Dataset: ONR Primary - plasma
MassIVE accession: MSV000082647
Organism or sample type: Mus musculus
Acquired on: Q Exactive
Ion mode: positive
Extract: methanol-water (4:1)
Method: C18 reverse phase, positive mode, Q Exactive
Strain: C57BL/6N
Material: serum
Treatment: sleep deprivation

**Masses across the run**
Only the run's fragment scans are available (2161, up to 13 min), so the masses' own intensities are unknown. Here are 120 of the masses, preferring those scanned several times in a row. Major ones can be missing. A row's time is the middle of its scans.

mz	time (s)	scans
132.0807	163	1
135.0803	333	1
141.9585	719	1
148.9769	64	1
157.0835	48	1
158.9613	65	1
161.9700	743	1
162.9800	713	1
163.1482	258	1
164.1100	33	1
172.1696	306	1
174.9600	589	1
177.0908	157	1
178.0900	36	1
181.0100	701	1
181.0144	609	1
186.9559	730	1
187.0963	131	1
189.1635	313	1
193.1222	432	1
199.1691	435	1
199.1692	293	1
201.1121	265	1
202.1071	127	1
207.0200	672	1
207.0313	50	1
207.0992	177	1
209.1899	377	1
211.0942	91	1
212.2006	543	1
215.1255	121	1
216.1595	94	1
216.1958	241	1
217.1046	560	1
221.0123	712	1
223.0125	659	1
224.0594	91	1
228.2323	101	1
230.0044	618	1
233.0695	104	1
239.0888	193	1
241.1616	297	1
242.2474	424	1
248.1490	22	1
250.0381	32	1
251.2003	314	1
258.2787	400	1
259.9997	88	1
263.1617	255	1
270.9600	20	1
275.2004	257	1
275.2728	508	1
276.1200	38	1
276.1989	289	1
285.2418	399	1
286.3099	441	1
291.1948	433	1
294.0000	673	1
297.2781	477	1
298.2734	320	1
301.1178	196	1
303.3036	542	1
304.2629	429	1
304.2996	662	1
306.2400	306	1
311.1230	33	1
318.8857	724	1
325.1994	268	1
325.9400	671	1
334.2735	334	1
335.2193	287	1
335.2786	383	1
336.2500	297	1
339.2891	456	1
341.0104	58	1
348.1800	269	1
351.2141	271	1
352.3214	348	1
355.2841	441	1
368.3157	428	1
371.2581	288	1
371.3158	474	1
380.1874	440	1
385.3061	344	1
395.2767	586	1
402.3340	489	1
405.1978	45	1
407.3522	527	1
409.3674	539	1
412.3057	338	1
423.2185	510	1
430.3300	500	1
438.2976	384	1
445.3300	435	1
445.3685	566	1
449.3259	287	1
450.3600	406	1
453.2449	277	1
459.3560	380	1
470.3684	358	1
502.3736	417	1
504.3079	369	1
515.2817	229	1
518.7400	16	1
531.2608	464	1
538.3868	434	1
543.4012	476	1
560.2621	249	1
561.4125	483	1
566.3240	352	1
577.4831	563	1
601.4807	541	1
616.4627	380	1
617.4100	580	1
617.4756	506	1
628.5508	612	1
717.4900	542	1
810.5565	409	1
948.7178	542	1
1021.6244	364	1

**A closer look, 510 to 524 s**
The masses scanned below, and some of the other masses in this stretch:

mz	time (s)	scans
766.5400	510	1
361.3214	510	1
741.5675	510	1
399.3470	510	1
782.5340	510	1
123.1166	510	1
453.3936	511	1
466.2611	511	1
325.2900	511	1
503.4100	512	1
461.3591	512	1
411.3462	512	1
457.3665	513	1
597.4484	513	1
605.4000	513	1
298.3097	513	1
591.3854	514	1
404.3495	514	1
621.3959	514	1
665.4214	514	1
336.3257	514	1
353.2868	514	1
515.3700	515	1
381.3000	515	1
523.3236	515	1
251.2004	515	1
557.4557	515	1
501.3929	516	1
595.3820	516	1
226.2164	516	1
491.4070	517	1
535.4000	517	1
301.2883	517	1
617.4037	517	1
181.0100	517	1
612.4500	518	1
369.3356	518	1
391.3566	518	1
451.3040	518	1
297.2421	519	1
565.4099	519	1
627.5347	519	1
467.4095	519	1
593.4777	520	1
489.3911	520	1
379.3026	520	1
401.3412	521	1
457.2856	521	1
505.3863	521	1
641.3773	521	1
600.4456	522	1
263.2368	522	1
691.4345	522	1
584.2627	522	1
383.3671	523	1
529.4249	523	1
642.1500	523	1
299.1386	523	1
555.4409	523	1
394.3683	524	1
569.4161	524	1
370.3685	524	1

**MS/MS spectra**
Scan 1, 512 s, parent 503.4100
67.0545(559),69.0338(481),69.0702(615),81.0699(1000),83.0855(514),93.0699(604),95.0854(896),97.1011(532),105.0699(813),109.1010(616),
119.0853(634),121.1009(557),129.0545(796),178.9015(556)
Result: Composition C32H55O4+; not identified further. Estimated probability 0.99.
Fragment ions: 67.0545 C5H7+; 69.0338 C4H5O+; 69.0702 C5H9+; 81.0699 C6H9+; 83.0855 C6H11+; 93.0699 C7H9+; 95.0854 C7H11+; 97.1011 C7H13+; 105.0699 C8H9+; 109.1010 C8H13+; 119.0853 C9H11+; 121.1009 C9H13+; 129.0545 C6H9O3+

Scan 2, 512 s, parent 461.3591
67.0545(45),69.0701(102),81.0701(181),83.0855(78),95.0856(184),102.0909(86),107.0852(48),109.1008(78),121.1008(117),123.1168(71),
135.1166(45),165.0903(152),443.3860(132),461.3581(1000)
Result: Ranked ion formulas (unconfirmed): C24H49N2O6+, score 0.14. Low-mass fragments fit 135.1166 C10H15+, 123.1168 C9H15+, 121.1008 C9H13+, 109.1008 C8H13+, 107.0852 C8H11+, 95.0856 C7H11+, 83.0855 C6H11+, 81.0701 C6H9+, 69.0701 C5H9+, 67.0545 C5H7+.

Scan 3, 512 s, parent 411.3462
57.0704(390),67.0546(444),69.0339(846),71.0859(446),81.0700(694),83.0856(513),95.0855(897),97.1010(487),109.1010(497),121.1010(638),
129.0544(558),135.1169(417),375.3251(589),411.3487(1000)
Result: Composition C25H47O4+; not identified further. Estimated probability 0.98.
Fragment ions: 57.0704 C4H9+; 67.0546 C5H7+; 69.0339 C4H5O+; 71.0859 C5H11+; 81.0700 C6H9+; 83.0856 C6H11+; 95.0855 C7H11+; 97.1010 C7H13+; 109.1010 C8H13+; 121.1010 C9H13+; 129.0544 C6H9O3+; 135.1169 C10H15+; 375.3251 C25H43O2+ (2 H2O lost); 411.3487 C25H47O4+ (precursor)

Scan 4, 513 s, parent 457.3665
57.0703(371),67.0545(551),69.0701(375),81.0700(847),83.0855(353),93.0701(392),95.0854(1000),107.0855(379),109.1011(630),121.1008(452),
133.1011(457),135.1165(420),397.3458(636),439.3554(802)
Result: Tentative: Oleanolic acid (C30H48O3, [M+H]+), CC1(C)CCC2(C(=O)O)CCC3(C)C(=CCC4C5(C)CCC(O)C(C)(C)C5CCC43C)C2C1, or a close isomer. Alternative with the same formula: Trametenolic acid (CC(C)=CCCC(C(=O)O)C1CCC2(C)C3=C(CCC12C)C1(C)CCC(O)C(C)(C)C1CC3). Compound class: Lipids and lipid-like molecules / Prenol lipids.
Fragment ions: 57.0703 C4H9+; 67.0545 C5H7+; 69.0701 C5H9+; 81.0700 C6H9+; 83.0855 C6H11+; 93.0701 C7H9+; 95.0854 C7H11+; 107.0855 C8H11+; 109.1011 C8H13+; 121.1008 C9H13+; 133.1011 C10H13+; 135.1165 C10H15+

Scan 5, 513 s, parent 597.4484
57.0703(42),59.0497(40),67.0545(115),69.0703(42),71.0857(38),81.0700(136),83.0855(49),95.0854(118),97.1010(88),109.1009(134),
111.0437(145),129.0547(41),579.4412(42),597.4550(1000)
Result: Ranked ion formulas (unconfirmed): C33H61N2O7+, score 0.25. Low-mass fragments fit 129.0547 C6H9O3+, 111.0437 C6H7O2+, 109.1009 C8H13+, 97.1010 C7H13+, 95.0854 C7H11+, 83.0855 C6H11+, 81.0700 C6H9+, 71.0857 C5H11+, 69.0703 C5H9+, 67.0545 C5H7+, 59.0497 C3H7O+, 57.0703 C4H9+.

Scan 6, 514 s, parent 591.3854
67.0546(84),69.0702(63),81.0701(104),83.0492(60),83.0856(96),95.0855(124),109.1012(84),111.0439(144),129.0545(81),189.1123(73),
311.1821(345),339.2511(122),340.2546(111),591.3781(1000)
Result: Ranked ion formulas (unconfirmed): C32H56NaO8+, score 0.10. Low-mass fragments fit 129.0545 C6H9O3+, 111.0439 C6H7O2+, 109.1012 C8H13+, 95.0855 C7H11+, 83.0856 C6H11+, 83.0492 C5H7O+, 81.0701 C6H9+, 69.0702 C5H9+, 67.0546 C5H7+.

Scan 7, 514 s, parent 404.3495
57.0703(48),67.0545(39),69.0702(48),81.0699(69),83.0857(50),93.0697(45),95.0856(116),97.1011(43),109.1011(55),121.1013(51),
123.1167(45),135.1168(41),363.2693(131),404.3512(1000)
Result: Composition C24H47NNaO2+; not identified further. Another ion of the same compound would help confirm this. Estimated probability 0.91.
Fragment ions: 57.0703 C4H9+; 67.0545 C5H7+; 69.0702 C5H9+; 81.0699 C6H9+; 83.0857 C6H11+; 93.0697 C7H9+; 95.0856 C7H11+; 97.1011 C7H13+; 109.1011 C8H13+; 121.1013 C9H13+; 123.1167 C9H15+; 135.1168 C10H15+; 404.3512 C24H47NNaO2+ (precursor)

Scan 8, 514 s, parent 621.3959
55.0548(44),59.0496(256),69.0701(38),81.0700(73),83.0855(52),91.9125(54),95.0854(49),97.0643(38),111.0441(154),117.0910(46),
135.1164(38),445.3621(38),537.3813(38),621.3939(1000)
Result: Ranked ion formulas (unconfirmed): C30H57N2O11+, score 0.12. Low-mass fragments fit 135.1164 C10H15+, 117.0910 C6H13O2+, 111.0441 C6H7O2+, 95.0854 C7H11+, 83.0855 C6H11+, 81.0700 C6H9+, 69.0701 C5H9+, 59.0496 C3H7O+, 55.0548 C4H7+.

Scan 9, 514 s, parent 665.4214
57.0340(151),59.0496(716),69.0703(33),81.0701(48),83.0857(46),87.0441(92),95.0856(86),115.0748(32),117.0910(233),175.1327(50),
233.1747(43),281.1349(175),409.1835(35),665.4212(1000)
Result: Ranked ion formulas (unconfirmed): C32H61N2O12+, score 0.15. Low-mass fragments fit 117.0910 C6H13O2+, 95.0856 C7H11+, 87.0441 C4H7O2+, 83.0857 C6H11+, 81.0701 C6H9+, 59.0496 C3H7O+, 57.0340 C3H5O+.

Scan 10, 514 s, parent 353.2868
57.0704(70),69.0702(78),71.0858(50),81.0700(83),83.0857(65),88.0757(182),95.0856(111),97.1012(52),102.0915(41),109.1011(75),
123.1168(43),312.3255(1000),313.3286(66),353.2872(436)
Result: Low-mass fragments fit 109.1011 C8H13+, 97.1012 C7H13+, 95.0856 C7H11+, 88.0757 C4H10NO+, 83.0857 C6H11+, 81.0700 C6H9+, 71.0858 C5H11+, 69.0702 C5H9+, 57.0704 C4H9+.

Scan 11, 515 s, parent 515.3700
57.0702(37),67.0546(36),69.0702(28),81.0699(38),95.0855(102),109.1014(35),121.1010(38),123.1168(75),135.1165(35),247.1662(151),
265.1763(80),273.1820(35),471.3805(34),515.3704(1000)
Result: Neutral losses: CO2 to 471.3805. Low-mass fragments fit 135.1165 C10H15+, 123.1168 C9H15+, 121.1010 C9H13+, 109.1014 C8H13+, 95.0855 C7H11+, 81.0699 C6H9+, 69.0702 C5H9+, 67.0546 C5H7+, 57.0702 C4H9+.

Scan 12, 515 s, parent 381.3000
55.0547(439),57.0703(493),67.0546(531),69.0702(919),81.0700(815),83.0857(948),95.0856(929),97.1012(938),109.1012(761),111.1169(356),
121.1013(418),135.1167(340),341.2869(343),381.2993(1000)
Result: Composition C23H41O4+; not identified further. Estimated probability 1.00. Likely class: Glycerolipids.
Fragment ions: 55.0547 C4H7+; 57.0703 C4H9+; 67.0546 C5H7+; 69.0702 C5H9+; 81.0700 C6H9+; 83.0857 C6H11+; 95.0856 C7H11+; 97.1012 C7H13+; 109.1012 C8H13+; 111.1169 C8H15+; 121.1013 C9H13+; 135.1167 C10H15+; 381.2993 C23H41O4+ (precursor)

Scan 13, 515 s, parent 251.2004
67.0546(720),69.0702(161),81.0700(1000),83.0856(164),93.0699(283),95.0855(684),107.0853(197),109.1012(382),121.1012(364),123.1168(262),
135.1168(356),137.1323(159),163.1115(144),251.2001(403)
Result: Composition C16H27O2+; not identified further. Estimated probability 1.00. Likely class: Fatty Acyls.
Fragment ions: 67.0546 C5H7+; 69.0702 C5H9+; 81.0700 C6H9+; 83.0856 C6H11+; 93.0699 C7H9+; 95.0855 C7H11+; 107.0853 C8H11+; 109.1012 C8H13+; 121.1012 C9H13+; 123.1168 C9H15+; 135.1168 C10H15+; 137.1323 C10H17+; 163.1115 C11H15O+ (C5H12O lost); 251.2001 C16H27O2+ (precursor)

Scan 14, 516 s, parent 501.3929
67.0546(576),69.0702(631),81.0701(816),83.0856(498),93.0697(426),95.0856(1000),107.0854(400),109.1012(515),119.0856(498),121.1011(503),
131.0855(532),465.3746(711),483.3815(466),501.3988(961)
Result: Neutral losses: H2O to 483.3815. Low-mass fragments fit 131.0855 C10H11+, 121.1011 C9H13+, 119.0856 C9H11+, 109.1012 C8H13+, 107.0854 C8H11+, 95.0856 C7H11+, 93.0697 C7H9+, 83.0856 C6H11+, 81.0701 C6H9+, 69.0702 C5H9+, 67.0546 C5H7+.

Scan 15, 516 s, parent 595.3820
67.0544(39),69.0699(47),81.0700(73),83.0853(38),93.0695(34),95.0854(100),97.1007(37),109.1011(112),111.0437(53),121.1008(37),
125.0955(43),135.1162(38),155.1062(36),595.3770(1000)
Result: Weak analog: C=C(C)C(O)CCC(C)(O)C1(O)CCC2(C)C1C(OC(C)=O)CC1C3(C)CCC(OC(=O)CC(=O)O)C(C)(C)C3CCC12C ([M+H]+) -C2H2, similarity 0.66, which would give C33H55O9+. Ranked ion formulas (unconfirmed): C33H55O9+, score 0.21. Low-mass fragments fit 135.1162 C10H15+, 121.1008 C9H13+, 111.0437 C6H7O2+, 109.1011 C8H13+, 97.1007 C7H13+, 95.0854 C7H11+, 93.0695 C7H9+, 83.0853 C6H11+, 81.0700 C6H9+, 69.0699 C5H9+, 67.0544 C5H7+.

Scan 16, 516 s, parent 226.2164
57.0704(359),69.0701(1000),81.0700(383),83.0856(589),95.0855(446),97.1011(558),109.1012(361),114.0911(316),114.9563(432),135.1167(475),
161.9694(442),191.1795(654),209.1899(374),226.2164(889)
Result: Composition C14H28NO+; not identified further. Estimated probability 1.00. Likely class: Fatty Acyls.
Fragment ions: 57.0704 C4H9+; 69.0701 C5H9+; 81.0700 C6H9+; 83.0856 C6H11+; 95.0855 C7H11+; 97.1011 C7H13+; 109.1012 C8H13+; 114.0911 C6H12NO+; 191.1795 C14H23+ (H2O + NH3 lost); 209.1899 C14H25O+ (NH3 lost); 226.2164 C14H28NO+ (precursor)

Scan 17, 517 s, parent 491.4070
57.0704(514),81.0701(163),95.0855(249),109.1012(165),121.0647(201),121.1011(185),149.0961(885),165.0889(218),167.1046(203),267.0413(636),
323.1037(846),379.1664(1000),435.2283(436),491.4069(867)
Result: Low-mass fragments fit 149.0961 C10H13O+, 121.1011 C9H13+, 121.0647 C8H9O+, 109.1012 C8H13+, 95.0855 C7H11+, 81.0701 C6H9+, 57.0704 C4H9+.

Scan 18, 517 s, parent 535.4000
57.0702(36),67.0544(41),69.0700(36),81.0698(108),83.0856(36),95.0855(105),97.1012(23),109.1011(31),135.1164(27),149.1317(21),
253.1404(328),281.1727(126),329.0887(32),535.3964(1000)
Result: Low-mass fragments fit 135.1164 C10H15+, 109.1011 C8H13+, 97.1012 C7H13+, 95.0855 C7H11+, 83.0856 C6H11+, 81.0698 C6H9+, 69.0700 C5H9+, 67.0544 C5H7+, 57.0702 C4H9+.

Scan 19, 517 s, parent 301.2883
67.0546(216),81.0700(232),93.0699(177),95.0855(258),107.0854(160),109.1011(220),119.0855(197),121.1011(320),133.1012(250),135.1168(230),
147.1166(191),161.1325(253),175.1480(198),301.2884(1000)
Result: Composition C22H37+; not identified further. Estimated probability 0.97.
Fragment ions: 67.0546 C5H7+; 81.0700 C6H9+; 93.0699 C7H9+; 95.0855 C7H11+; 107.0854 C8H11+; 109.1011 C8H13+; 119.0855 C9H11+; 121.1011 C9H13+; 133.1012 C10H13+; 135.1168 C10H15+; 147.1166 C11H15+; 161.1325 C12H17+; 175.1480 C13H19+; 301.2884 C22H37+ (precursor)

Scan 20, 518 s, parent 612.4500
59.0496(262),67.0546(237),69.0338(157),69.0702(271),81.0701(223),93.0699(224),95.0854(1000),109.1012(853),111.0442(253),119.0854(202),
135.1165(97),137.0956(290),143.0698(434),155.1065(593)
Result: Tentative composition C34H62NO8+. Estimated probability 0.78.
Fragment ions: 59.0496 C3H7O+; 67.0546 C5H7+; 69.0338 C4H5O+; 69.0702 C5H9+; 81.0701 C6H9+; 93.0699 C7H9+; 95.0854 C7H11+; 109.1012 C8H13+; 111.0442 C6H7O2+; 119.0854 C9H11+; 135.1165 C10H15+; 137.0956 C9H13O+; 143.0698 C7H11O3+; 155.1065 C9H15O2+

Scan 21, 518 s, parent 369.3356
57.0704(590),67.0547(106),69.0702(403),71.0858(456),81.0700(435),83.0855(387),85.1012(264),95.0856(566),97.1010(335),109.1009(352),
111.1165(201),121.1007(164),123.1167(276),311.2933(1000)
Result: Composition C23H45O3+; not identified further. Estimated probability 1.00.
Fragment ions: 57.0704 C4H9+; 67.0547 C5H7+; 69.0702 C5H9+; 71.0858 C5H11+; 81.0700 C6H9+; 83.0855 C6H11+; 85.1012 C6H13+; 95.0856 C7H11+; 97.1010 C7H13+; 109.1009 C8H13+; 111.1165 C8H15+; 121.1007 C9H13+; 123.1167 C9H15+; 311.2933 C20H39O2+ (C3H6O lost)

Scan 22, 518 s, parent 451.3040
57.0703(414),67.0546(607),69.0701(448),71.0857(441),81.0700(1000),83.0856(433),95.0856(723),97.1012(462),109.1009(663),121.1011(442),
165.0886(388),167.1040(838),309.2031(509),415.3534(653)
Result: Low-mass fragments fit 121.1011 C9H13+, 109.1009 C8H13+, 97.1012 C7H13+, 95.0856 C7H11+, 83.0856 C6H11+, 81.0700 C6H9+, 71.0857 C5H11+, 69.0701 C5H9+, 67.0546 C5H7+, 57.0703 C4H9+.

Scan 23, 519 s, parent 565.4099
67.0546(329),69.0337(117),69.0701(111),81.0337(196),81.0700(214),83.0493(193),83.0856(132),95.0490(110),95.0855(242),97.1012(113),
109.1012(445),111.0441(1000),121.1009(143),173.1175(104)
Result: Ranked ion formulas (unconfirmed): C33H57O7+, score 0.86. Top candidate: [M+H]+ of C33H56O7. Under C33H57O7+: peaks explained: 173.1175 C9H17O3+, 121.1009 C9H13+, 111.0441 C6H7O2+, 109.1012 C8H13+, 97.1012 C7H13+, 95.0855 C7H11+, 95.0490 C6H7O+, 83.0856 C6H11+, 83.0493 C5H7O+, 81.0700 C6H9+, 81.0337 C5H5O+, 69.0701 C5H9+, 69.0337 C4H5O+, 67.0546 C5H7+.

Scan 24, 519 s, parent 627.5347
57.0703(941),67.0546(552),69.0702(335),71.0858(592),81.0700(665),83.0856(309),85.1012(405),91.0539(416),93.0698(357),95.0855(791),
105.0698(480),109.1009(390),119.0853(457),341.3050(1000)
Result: Tentative composition C41H71O4+. Estimated probability 0.51.
Fragment ions: 57.0703 C4H9+; 67.0546 C5H7+; 69.0702 C5H9+; 71.0858 C5H11+; 81.0700 C6H9+; 83.0856 C6H11+; 85.1012 C6H13+; 91.0539 C7H7+; 93.0698 C7H9+; 95.0855 C7H11+; 105.0698 C8H9+; 109.1009 C8H13+; 119.0853 C9H11+; 341.3050 C21H41O3+

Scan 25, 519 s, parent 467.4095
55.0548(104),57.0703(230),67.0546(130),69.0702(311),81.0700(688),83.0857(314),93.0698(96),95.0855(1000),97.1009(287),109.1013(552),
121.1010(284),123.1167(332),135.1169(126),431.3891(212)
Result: C29H55O4+; most likely C29H54O4 as [M+H]+. No structure assigned. Estimated probability 0.84.
Fragment ions: 55.0548 C4H7+; 57.0703 C4H9+; 67.0546 C5H7+; 69.0702 C5H9+; 81.0700 C6H9+; 83.0857 C6H11+; 93.0698 C7H9+; 95.0855 C7H11+; 97.1009 C7H13+; 109.1013 C8H13+; 121.1010 C9H13+; 123.1167 C9H15+; 135.1169 C10H15+; 431.3891 C29H51O2+ (2 H2O lost)

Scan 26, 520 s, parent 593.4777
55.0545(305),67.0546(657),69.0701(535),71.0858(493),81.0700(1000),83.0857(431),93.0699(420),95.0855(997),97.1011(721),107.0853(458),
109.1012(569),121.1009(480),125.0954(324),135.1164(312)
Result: Tentative composition C36H65O6+. This spectrum alone may not be enough to confirm it. Estimated probability 0.54.
Fragment ions: 55.0545 C4H7+; 67.0546 C5H7+; 69.0701 C5H9+; 71.0858 C5H11+; 81.0700 C6H9+; 83.0857 C6H11+; 93.0699 C7H9+; 95.0855 C7H11+; 97.1011 C7H13+; 107.0853 C8H11+; 109.1012 C8H13+; 121.1009 C9H13+; 125.0954 C8H13O+; 135.1164 C10H15+

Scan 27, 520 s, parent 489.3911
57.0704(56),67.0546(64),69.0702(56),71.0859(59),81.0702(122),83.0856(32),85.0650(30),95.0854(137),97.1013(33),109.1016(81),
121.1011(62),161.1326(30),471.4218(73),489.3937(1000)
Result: Elutes with scan 25, and together they fit one molecule, C29H54O4, as [M+H]+ there and [M+Na]+ here. So this ion is probably C29H54NaO4+.
Fragment ions: 57.0704 C4H9+; 67.0546 C5H7+; 69.0702 C5H9+; 71.0859 C5H11+; 81.0702 C6H9+; 83.0856 C6H11+; 85.0650 C5H9O+; 95.0854 C7H11+; 97.1013 C7H13+; 109.1016 C8H13+; 121.1011 C9H13+; 161.1326 C12H17+; 489.3937 C29H54NaO4+ (precursor)

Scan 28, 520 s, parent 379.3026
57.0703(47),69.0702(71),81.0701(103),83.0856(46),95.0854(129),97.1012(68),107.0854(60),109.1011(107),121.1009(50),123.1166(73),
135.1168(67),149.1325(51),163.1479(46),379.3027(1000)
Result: Ranked ion formulas (unconfirmed): C24H43OS+, score 0.50. Under C24H43OS+: fragment formulas: 163.1479 C12H19+, 149.1325 C11H17+, 135.1168 C10H15+, 123.1166 C9H15+, 121.1009 C9H13+, 109.1011 C8H13+, 107.0854 C8H11+, 97.1012 C7H13+, 95.0854 C7H11+, 83.0856 C6H11+, 81.0701 C6H9+, 69.0702 C5H9+, 57.0703 C4H9+.

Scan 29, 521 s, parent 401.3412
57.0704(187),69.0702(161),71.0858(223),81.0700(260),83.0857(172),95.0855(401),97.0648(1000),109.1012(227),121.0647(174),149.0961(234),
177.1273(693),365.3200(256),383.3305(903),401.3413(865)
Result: Tentatively 7-alpha-hydroxy-4-cholesten-3-one, CC(C)CCCC(C)C1CCC2C3C(O)CC4=CC(=O)CCC4(C)C3CCC12C (C27H44O2, [M+H]+). Estimated probability 0.53. Likely class: Steroids and steroid derivatives.
Fragment ions: 57.0704 C4H9+; 69.0702 C5H9+; 71.0858 C5H11+; 81.0700 C6H9+; 83.0857 C6H11+; 95.0855 C7H11+; 97.0648 C6H9O+; 109.1012 C8H13+; 121.0647 C8H9O+; 149.0961 C10H13O+; 177.1273 C12H17O+; 365.3200 C27H41+ (2 H2O lost); 383.3305 C27H43O+ (H2O lost); 401.3413 C27H45O2+ (precursor)
Candidates for C27H44O2 [M+H]+, with the chance of each: 7-alpha-hydroxy-4-cholesten-3-one, CC(C)CCCC(C)C1CCC2C3C(O)CC4=CC(=O)CCC4(C)C3CCC12C: 0.53; CC(C)CCCC(C)C1CC(O)C2C3CC=C4CC(=O)CCC4(C)C3CCC12C: 0.08; CC(C)CCCC(C)C1CCC2C3CC(O)C4=CC(=O)CCC4(C)C3CCC12C: 0.06; CC(C)CCCC(C)C1CCC2C3CCC4=CC(=O)CCC4(C)C3C(O)CC12C: 0.05; CC(C)CCCC(C)C1CCC2C3CCC4=CC(=O)CC(O)C4(C)C3CCC12C: 0.04; none of these: 0.24

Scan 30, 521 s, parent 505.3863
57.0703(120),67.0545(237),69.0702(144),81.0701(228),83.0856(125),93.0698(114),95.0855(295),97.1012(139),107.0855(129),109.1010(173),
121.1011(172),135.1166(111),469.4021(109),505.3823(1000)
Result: Ranked ion formulas (unconfirmed): C31H53O5+, score 0.37. Low-mass fragments fit 135.1166 C10H15+, 121.1011 C9H13+, 109.1010 C8H13+, 107.0855 C8H11+, 97.1012 C7H13+, 95.0855 C7H11+, 93.0698 C7H9+, 83.0856 C6H11+, 81.0701 C6H9+, 69.0702 C5H9+, 67.0545 C5H7+, 57.0703 C4H9+.

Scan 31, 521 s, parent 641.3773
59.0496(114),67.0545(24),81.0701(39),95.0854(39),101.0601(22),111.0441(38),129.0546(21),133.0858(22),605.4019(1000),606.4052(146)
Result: Neutral losses: HCl to 605.4019. Low-mass fragments fit 59.0496 C3H7O+.

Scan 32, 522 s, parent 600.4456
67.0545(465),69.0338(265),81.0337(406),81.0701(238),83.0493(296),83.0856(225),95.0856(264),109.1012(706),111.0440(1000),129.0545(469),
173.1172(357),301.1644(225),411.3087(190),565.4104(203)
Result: C33H62NO8+; most likely C33H58O8 as [M+NH4]+. No structure assigned. Estimated probability 0.99.
Fragment ions: 67.0545 C5H7+; 69.0338 C4H5O+; 81.0337 C5H5O+; 81.0701 C6H9+; 83.0493 C5H7O+; 83.0856 C6H11+; 95.0856 C7H11+; 109.1012 C8H13+; 111.0440 C6H7O2+; 129.0545 C6H9O3+; 173.1172 C9H17O3+; 301.1644 C15H25O6+; 565.4104 C33H57O7+ (H2O + NH3 lost)

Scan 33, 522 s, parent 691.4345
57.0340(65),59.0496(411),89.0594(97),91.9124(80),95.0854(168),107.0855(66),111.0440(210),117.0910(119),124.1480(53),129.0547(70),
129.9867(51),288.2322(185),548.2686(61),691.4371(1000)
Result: Low-mass fragments fit 129.0547 C6H9O3+, 117.0910 C6H13O2+, 111.0440 C6H7O2+, 107.0855 C8H11+, 95.0854 C7H11+, 89.0594 C4H9O2+, 59.0496 C3H7O+, 57.0340 C3H5O+. Commonly read as 89.0594 (polyethylene glycol unit), though other structures fit.

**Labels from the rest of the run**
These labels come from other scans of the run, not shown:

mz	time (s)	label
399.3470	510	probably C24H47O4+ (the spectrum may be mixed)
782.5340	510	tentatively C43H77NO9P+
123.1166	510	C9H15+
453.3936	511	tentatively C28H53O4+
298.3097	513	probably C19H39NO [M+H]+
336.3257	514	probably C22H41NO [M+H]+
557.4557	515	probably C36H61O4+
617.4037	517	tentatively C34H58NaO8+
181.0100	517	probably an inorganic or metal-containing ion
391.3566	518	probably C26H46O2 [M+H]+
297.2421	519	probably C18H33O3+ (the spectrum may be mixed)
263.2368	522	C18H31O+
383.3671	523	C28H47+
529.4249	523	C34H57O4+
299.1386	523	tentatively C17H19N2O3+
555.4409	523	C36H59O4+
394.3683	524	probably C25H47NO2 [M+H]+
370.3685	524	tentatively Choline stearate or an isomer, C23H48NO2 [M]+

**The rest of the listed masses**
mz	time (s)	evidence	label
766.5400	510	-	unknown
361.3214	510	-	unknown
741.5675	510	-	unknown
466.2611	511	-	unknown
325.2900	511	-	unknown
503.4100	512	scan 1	C32H55O4+
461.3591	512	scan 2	unknown
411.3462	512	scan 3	C25H47O4+
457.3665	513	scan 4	tentatively Oleanolic acid or an isomer, C30H48O3 [M+H]+
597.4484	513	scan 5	unknown
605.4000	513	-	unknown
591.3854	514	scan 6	unknown
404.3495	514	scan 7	probably C24H47NNaO2+
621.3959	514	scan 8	unknown
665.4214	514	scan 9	unknown
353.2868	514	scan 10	unknown
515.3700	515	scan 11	unknown
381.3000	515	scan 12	C23H41O4+
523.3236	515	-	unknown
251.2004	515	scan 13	C16H27O2+
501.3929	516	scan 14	unknown
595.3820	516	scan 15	unknown
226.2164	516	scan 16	C14H28NO+
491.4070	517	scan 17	unknown
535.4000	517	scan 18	unknown
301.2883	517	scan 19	C22H37+
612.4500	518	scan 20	tentatively C34H62NO8+
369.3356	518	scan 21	C23H45O3+
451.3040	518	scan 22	unknown
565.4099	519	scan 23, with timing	probably [M+H-H2O]+ of the molecule that gives 600.4456 (C33H58O8)
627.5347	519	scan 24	tentatively C41H71O4+
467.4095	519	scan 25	probably C29H54O4 [M+H]+
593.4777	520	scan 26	tentatively C36H65O6+
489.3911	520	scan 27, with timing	probably [M+Na]+ of the molecule that gives 467.4095 (C29H54O4)
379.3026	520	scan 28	unknown
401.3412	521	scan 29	tentatively 7-alpha-hydroxy-4-cholesten-3-one, C27H44O2 [M+H]+
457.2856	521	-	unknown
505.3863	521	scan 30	unknown
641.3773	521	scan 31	unknown
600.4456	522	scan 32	probably C33H58O8 [M+NH4]+
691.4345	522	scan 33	unknown
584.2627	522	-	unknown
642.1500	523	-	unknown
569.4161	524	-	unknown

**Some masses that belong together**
- At 519 s, 2 masses probably come from one molecule, C29H54O4: 467.4095 [M+H]+ and 489.3911 [M+Na]+.
- At 522 s, 2 masses probably come from one molecule, C33H58O8: 600.4456 [M+NH4]+ and 565.4099 [M+H-H2O]+.